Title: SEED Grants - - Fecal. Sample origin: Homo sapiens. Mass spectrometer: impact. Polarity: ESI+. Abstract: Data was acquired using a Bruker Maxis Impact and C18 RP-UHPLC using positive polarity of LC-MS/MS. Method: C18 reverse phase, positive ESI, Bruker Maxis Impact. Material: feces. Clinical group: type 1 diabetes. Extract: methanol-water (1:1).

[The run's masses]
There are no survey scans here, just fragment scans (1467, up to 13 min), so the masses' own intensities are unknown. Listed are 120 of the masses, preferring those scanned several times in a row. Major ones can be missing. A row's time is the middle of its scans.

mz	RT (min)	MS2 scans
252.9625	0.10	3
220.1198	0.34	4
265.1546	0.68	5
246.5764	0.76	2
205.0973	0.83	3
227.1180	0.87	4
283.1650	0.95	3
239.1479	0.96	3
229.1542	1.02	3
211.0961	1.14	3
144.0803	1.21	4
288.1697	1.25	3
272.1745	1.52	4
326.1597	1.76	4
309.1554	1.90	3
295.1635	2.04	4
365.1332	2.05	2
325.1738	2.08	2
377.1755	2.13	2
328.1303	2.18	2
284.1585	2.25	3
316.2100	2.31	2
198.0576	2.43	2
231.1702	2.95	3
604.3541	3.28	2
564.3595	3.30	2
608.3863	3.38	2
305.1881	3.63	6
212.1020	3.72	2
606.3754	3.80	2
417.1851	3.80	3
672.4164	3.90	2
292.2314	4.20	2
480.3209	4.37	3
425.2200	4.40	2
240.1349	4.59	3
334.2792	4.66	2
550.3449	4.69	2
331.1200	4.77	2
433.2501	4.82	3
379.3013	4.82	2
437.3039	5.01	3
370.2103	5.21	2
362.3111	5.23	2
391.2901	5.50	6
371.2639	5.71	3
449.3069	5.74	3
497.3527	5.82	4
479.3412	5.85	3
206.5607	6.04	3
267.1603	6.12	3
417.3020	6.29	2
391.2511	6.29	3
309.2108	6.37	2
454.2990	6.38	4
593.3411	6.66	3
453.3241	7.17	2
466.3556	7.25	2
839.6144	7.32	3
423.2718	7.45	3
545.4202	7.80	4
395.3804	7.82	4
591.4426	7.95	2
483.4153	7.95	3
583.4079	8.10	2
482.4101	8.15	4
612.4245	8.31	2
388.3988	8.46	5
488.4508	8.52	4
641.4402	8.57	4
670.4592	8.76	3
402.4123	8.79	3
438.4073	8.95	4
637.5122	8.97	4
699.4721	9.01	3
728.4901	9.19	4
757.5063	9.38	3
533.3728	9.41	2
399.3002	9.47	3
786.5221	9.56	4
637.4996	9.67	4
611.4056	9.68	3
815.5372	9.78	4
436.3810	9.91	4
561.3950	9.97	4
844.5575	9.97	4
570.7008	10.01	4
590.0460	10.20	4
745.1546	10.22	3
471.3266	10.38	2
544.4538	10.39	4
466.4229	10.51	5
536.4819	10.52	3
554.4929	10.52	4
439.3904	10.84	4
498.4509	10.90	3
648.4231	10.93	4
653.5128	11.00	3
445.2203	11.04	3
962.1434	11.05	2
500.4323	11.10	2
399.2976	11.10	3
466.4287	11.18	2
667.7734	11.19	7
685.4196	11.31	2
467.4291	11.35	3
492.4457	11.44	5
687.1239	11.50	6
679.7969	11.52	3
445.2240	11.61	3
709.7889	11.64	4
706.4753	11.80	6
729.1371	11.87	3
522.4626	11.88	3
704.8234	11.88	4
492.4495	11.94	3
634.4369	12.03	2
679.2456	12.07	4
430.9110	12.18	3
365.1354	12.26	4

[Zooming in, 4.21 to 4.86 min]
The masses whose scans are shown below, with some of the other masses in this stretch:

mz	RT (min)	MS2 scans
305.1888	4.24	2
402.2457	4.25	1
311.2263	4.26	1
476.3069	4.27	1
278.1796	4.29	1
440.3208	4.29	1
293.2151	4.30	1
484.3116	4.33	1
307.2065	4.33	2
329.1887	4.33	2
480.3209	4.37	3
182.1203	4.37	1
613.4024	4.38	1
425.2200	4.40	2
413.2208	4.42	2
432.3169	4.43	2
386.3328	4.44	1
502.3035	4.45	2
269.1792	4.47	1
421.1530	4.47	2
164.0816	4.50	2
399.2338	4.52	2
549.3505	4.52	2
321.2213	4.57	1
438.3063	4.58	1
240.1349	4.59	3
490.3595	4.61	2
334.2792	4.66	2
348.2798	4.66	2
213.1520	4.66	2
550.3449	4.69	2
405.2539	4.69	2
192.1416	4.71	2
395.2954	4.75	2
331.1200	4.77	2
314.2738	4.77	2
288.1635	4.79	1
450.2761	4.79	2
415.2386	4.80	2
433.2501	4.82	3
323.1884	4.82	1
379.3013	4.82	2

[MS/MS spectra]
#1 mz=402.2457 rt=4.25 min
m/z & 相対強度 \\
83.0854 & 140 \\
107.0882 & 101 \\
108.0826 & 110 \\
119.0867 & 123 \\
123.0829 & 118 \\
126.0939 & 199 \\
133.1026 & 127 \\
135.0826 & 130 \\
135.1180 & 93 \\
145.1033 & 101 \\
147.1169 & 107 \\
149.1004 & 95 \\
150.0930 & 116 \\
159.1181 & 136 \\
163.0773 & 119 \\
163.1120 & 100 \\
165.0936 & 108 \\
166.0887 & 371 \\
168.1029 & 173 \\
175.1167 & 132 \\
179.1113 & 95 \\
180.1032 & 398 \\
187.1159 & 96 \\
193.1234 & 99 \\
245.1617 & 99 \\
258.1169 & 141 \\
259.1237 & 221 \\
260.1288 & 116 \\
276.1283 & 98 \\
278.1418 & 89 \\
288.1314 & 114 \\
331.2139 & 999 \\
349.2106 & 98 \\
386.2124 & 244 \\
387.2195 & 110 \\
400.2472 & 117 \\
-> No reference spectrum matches. No confident formula. Fragments with one fitting formula: 135.1180 C10H15+, 83.0854 C6H11+.

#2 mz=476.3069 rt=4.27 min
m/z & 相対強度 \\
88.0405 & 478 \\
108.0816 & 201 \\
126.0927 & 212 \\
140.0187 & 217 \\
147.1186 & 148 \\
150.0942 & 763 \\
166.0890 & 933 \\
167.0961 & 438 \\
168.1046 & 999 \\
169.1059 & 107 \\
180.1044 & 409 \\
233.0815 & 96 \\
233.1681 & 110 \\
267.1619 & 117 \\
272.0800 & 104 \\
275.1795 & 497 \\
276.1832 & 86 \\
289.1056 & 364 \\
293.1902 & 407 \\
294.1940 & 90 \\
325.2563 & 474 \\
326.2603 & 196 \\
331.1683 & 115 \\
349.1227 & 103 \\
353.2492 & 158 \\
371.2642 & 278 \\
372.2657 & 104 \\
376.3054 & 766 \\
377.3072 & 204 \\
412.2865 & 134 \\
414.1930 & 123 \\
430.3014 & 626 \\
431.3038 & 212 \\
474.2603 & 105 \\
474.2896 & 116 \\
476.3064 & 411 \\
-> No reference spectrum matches. No confident formula. Neutral losses: CH2O2 to 430.3014, CH2O2 + H2O to 412.2865. Fragments with one fitting formula: 126.0927 C7H12NO+, 108.0816 C7H10N+, 88.0405 C3H6NO2+.

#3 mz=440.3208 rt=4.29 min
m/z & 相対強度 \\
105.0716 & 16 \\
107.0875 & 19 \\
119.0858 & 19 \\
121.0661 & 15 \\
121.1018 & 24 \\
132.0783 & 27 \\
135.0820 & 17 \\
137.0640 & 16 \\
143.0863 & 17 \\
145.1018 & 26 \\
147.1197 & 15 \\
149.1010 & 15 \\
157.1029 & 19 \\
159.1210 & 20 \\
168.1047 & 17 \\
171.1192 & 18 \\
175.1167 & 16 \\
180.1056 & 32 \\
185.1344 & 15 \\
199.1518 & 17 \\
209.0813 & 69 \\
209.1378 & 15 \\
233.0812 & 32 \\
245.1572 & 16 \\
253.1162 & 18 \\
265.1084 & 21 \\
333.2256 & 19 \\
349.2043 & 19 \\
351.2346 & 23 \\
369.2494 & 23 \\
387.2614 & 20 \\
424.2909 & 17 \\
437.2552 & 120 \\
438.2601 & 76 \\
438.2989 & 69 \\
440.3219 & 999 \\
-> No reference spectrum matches. No confident formula. Fragments with one fitting formula: 121.1018 C9H13+, 119.0858 C9H11+.

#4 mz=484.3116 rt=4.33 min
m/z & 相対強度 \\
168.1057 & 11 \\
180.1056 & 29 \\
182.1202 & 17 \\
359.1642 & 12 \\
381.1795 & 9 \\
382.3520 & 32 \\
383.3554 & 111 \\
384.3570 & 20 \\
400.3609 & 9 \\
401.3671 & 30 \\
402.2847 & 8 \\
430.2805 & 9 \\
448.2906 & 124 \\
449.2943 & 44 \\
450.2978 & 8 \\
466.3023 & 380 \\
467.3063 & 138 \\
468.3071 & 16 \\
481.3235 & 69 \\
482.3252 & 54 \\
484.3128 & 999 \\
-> Tentative composition C26H46NO5S+. This scan alone may not settle the call.
Structure candidates for C26H45NO5S [M+H]+, most likely first:
  Taurolithocholic acid, CC(CCC(=O)NCCS(=O)(=O)O)C1CCC2C3CCC4CC(O)CCC4(C)C3CCC12C 0.21
  CC(CCC(=O)NCCS(=O)(=O)O)C1CCC2C3C(O)CC4CCCCC4(C)C3CCC12C 0.08
  not listed 0.71
Peaks:
  m/z 484.3128 C26H46NO5S+ (precursor)
  m/z 466.3023 C26H44NO4S+
  m/z 448.2906 C26H42NO3S+
  m/z 180.1056 C7H18NO2S+

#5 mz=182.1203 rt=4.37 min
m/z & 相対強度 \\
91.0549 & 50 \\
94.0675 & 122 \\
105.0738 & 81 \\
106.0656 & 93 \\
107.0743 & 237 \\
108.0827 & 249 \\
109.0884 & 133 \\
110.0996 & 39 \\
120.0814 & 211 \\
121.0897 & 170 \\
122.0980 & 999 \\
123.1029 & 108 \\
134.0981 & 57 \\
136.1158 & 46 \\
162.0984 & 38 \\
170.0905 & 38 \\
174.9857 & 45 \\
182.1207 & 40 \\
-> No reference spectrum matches. No confident formula. Neutral losses: C2H4O2 to 122.0980. Fragments with one fitting formula: 122.0980 C8H12N+.

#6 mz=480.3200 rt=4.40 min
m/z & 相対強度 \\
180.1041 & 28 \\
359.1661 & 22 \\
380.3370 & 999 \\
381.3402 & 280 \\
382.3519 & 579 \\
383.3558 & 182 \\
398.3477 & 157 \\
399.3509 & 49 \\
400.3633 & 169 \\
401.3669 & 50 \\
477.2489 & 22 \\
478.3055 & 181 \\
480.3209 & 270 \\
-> Tentative composition C27H46NO4S+. This scan alone may not settle the call.

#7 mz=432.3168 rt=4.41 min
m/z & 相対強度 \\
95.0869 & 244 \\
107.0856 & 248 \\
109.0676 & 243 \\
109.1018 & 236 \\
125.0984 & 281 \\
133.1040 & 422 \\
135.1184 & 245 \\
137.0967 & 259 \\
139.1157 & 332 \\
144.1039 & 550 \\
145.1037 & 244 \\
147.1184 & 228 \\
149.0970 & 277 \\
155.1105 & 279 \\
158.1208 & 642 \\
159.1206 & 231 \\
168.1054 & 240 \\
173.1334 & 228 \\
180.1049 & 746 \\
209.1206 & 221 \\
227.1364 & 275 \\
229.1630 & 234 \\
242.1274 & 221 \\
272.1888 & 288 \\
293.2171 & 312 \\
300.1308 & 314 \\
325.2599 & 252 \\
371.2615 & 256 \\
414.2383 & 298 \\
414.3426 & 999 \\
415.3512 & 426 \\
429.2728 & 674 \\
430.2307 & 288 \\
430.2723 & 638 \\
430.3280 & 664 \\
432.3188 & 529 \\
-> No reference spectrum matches. No confident formula. Fragments with one fitting formula: 135.1184 C10H15+, 109.1018 C8H13+, 95.0869 C7H11+.

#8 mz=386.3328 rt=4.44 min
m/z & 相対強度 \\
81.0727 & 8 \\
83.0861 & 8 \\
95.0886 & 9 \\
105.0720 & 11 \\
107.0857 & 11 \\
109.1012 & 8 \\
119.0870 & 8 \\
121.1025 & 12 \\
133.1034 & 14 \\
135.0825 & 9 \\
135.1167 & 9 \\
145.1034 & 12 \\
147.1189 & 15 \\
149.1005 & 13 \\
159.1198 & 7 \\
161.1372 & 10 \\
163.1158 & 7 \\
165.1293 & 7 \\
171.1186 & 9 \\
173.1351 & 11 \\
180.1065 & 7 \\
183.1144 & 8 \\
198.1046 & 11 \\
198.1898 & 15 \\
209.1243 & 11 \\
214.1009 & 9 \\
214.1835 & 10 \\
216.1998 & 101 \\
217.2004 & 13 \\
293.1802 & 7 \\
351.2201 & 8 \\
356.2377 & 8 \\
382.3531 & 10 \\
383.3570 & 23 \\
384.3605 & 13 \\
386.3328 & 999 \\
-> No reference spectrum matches. No confident formula. Fragments with one fitting formula: 121.1025 C9H13+, 83.0861 C6H11+.

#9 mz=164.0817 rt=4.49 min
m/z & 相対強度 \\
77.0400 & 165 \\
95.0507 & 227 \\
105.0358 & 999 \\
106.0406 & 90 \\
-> Tentative composition C8H10N3O+. The call may need more than this one scan. Much of the strong signal is not assigned to this ion.

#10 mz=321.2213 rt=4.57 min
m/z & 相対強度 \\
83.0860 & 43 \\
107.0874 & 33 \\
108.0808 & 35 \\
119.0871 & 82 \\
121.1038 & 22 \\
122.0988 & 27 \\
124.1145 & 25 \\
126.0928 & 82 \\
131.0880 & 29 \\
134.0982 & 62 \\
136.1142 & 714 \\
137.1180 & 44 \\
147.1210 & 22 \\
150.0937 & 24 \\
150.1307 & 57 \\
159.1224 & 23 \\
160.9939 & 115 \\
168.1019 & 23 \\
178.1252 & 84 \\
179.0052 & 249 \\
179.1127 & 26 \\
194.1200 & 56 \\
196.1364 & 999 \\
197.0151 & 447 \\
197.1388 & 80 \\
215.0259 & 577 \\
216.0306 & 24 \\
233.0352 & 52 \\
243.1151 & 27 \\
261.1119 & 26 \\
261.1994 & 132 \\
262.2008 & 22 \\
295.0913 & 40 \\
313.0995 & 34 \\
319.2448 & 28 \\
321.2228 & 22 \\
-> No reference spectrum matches. No confident formula. Neutral losses: C2H4O2 to 261.1994. Fragments with one fitting formula: 126.0928 C7H12NO+.

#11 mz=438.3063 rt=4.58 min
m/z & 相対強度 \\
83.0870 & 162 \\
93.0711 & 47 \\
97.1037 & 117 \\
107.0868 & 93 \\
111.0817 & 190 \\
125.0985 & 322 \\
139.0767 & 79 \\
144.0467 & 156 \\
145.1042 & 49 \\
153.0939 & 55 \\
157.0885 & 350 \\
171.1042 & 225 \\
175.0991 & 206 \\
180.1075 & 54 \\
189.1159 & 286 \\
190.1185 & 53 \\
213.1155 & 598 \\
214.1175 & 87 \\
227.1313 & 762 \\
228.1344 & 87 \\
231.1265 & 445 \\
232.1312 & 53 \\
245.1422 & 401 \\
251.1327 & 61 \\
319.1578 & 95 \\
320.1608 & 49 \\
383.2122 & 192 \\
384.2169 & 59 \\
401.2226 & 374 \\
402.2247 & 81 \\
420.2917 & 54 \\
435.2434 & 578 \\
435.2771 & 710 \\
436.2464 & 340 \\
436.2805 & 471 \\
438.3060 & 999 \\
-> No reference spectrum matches. Ranked ion formulas (unconfirmed): C25H44NO3S+ 0.09. Fragments with one fitting formula: 107.0868 C8H11+, 93.0711 C7H9+, 83.0870 C6H11+.

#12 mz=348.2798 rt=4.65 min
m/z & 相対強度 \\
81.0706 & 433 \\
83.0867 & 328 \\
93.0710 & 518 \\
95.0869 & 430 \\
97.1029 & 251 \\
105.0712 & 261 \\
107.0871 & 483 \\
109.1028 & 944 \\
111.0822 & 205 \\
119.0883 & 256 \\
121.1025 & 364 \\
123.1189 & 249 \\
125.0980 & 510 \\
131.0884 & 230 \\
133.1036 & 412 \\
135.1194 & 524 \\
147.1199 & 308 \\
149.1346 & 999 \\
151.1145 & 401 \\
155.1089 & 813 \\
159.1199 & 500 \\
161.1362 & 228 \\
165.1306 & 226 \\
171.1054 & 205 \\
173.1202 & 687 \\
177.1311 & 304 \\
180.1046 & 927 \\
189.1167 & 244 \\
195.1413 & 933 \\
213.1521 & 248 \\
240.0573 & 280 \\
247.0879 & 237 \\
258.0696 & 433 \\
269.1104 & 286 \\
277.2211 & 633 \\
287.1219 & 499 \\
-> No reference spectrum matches. No confident formula. Fragments with one fitting formula: 121.1025 C9H13+, 111.0822 C7H11O+, 109.1028 C8H13+, 107.0871 C8H11+, 95.0869 C7H11+, 93.0710 C7H9+, 83.0867 C6H11+, 81.0706 C6H9+.

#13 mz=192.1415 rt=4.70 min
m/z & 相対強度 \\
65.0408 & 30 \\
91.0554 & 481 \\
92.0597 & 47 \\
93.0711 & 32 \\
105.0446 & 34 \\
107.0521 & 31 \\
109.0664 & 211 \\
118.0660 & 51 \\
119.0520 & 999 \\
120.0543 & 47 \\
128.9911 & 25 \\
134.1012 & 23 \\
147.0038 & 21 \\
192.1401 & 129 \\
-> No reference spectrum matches. Ranked ion formulas (unconfirmed): C9H22NOS+ 0.50. Fragments with one fitting formula: 109.0664 C7H9O+.

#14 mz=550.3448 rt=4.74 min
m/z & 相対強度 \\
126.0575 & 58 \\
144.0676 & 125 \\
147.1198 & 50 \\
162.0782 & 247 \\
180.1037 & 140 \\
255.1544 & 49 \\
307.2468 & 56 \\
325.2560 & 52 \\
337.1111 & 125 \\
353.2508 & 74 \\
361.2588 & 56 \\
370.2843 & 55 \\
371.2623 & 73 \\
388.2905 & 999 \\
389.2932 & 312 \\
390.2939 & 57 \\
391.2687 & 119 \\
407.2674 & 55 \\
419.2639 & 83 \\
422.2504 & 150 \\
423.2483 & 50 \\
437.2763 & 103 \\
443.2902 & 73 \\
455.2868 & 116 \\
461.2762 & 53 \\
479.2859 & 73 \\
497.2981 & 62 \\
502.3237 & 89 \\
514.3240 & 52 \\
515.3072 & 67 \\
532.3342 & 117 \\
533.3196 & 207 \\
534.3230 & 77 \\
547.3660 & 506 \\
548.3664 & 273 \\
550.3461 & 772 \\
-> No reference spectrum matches. No confident formula. Neutral losses: NH3 to 533.3196, H2O to 532.3342, C6H10O5 to 388.2905.

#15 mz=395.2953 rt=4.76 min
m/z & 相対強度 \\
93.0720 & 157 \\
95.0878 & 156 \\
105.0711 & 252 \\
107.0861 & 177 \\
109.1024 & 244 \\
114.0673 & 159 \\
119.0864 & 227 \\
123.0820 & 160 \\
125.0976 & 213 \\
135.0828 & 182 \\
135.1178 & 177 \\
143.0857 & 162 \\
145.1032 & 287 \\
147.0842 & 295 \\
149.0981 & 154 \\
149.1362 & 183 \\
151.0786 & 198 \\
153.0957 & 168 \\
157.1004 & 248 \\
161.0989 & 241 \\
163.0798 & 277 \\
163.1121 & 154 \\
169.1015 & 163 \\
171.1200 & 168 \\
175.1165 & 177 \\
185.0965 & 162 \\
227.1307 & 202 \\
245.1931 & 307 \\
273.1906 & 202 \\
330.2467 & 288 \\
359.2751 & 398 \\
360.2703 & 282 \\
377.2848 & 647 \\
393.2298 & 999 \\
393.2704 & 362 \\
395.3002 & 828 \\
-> Tentative composition C27H39O2+.

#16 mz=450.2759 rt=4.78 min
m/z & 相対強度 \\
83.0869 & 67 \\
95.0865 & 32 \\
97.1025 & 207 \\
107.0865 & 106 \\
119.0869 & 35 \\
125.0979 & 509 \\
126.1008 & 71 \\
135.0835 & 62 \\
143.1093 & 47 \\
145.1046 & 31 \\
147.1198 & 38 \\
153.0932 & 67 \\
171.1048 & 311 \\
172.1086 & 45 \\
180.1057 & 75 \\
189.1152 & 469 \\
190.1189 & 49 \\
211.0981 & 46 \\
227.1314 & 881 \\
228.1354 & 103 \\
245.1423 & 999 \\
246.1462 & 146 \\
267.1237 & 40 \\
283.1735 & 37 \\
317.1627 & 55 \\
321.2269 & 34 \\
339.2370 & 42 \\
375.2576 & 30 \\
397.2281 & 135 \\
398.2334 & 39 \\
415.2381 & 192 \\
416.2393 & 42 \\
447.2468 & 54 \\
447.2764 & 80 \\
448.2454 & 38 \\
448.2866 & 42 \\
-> Composition C21H40NO9+; not identified further. Likely class: Glycerolipids.
Peaks:
  m/z 339.2370 C16H35O7+
  m/z 211.0981 C11H15O4+
  m/z 107.0865 C8H11+
  m/z 97.1025 C7H13+
  m/z 83.0869 C6H11+

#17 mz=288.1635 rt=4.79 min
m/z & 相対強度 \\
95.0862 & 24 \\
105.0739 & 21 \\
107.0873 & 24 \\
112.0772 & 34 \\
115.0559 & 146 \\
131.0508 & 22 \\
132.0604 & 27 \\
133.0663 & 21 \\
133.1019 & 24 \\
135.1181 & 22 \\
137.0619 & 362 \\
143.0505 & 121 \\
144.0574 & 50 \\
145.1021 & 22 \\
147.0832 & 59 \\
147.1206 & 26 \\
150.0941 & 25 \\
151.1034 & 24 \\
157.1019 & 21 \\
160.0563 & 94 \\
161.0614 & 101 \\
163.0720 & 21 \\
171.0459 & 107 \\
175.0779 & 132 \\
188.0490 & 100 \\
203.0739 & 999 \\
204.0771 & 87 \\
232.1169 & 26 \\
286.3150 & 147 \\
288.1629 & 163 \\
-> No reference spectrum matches. Ranked ion formulas (unconfirmed): C14H26NO3S+ 0.65. Top candidate: [M+H]+ of C14H25NO3S. Assuming C14H26NO3S+: peaks explained: 203.0739 C9H15O3S+, 175.0779 C8H15O2S+, 171.0459 C8H11O2S+, 161.0614 C7H13O2S+, 147.0832 C7H15OS+, 143.0505 C10H7O+, 137.0619 C5H13O2S+.

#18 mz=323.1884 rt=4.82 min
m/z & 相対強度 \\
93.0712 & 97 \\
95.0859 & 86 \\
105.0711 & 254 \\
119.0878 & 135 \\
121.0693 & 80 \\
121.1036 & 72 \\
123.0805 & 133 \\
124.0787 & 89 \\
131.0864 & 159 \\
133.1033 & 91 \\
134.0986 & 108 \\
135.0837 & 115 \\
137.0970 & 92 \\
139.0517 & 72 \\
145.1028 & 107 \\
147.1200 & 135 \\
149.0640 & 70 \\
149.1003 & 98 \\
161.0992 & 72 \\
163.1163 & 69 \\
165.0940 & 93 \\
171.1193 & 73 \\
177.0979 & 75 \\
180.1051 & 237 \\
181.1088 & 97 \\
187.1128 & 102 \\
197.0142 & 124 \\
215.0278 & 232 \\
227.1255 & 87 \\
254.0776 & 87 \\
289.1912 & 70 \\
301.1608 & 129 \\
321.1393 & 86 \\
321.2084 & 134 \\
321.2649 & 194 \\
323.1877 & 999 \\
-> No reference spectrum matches. No confident formula. Fragments with one fitting formula: 95.0859 C7H11+, 93.0712 C7H9+.

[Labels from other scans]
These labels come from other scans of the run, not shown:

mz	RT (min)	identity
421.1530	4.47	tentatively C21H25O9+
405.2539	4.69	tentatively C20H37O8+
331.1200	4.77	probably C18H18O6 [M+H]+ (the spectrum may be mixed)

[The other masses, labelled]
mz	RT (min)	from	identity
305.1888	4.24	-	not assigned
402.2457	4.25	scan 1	not assigned
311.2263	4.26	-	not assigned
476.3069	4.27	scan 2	not assigned
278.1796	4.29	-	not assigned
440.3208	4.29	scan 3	not assigned
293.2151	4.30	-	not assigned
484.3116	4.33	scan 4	tentatively C26H46NO5S+
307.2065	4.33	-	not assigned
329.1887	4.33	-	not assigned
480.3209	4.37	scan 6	tentatively C27H46NO4S+
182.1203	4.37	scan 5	not assigned
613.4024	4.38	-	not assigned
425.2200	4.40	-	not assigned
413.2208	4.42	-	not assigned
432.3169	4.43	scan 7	not assigned
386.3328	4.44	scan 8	not assigned
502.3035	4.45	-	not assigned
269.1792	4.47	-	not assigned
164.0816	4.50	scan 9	tentatively C8H10N3O+ (the spectrum may be mixed)
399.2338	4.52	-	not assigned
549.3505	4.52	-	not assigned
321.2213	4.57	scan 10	not assigned
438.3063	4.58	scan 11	not assigned
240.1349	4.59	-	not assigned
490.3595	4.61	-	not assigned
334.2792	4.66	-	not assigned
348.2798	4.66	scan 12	not assigned
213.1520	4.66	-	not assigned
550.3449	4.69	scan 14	not assigned
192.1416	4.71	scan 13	not assigned
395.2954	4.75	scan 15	tentatively C27H39O2+
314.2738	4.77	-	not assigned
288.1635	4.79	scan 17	not assigned
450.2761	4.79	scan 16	C21H40NO9+
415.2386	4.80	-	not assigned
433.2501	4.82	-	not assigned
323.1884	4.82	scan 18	not assigned
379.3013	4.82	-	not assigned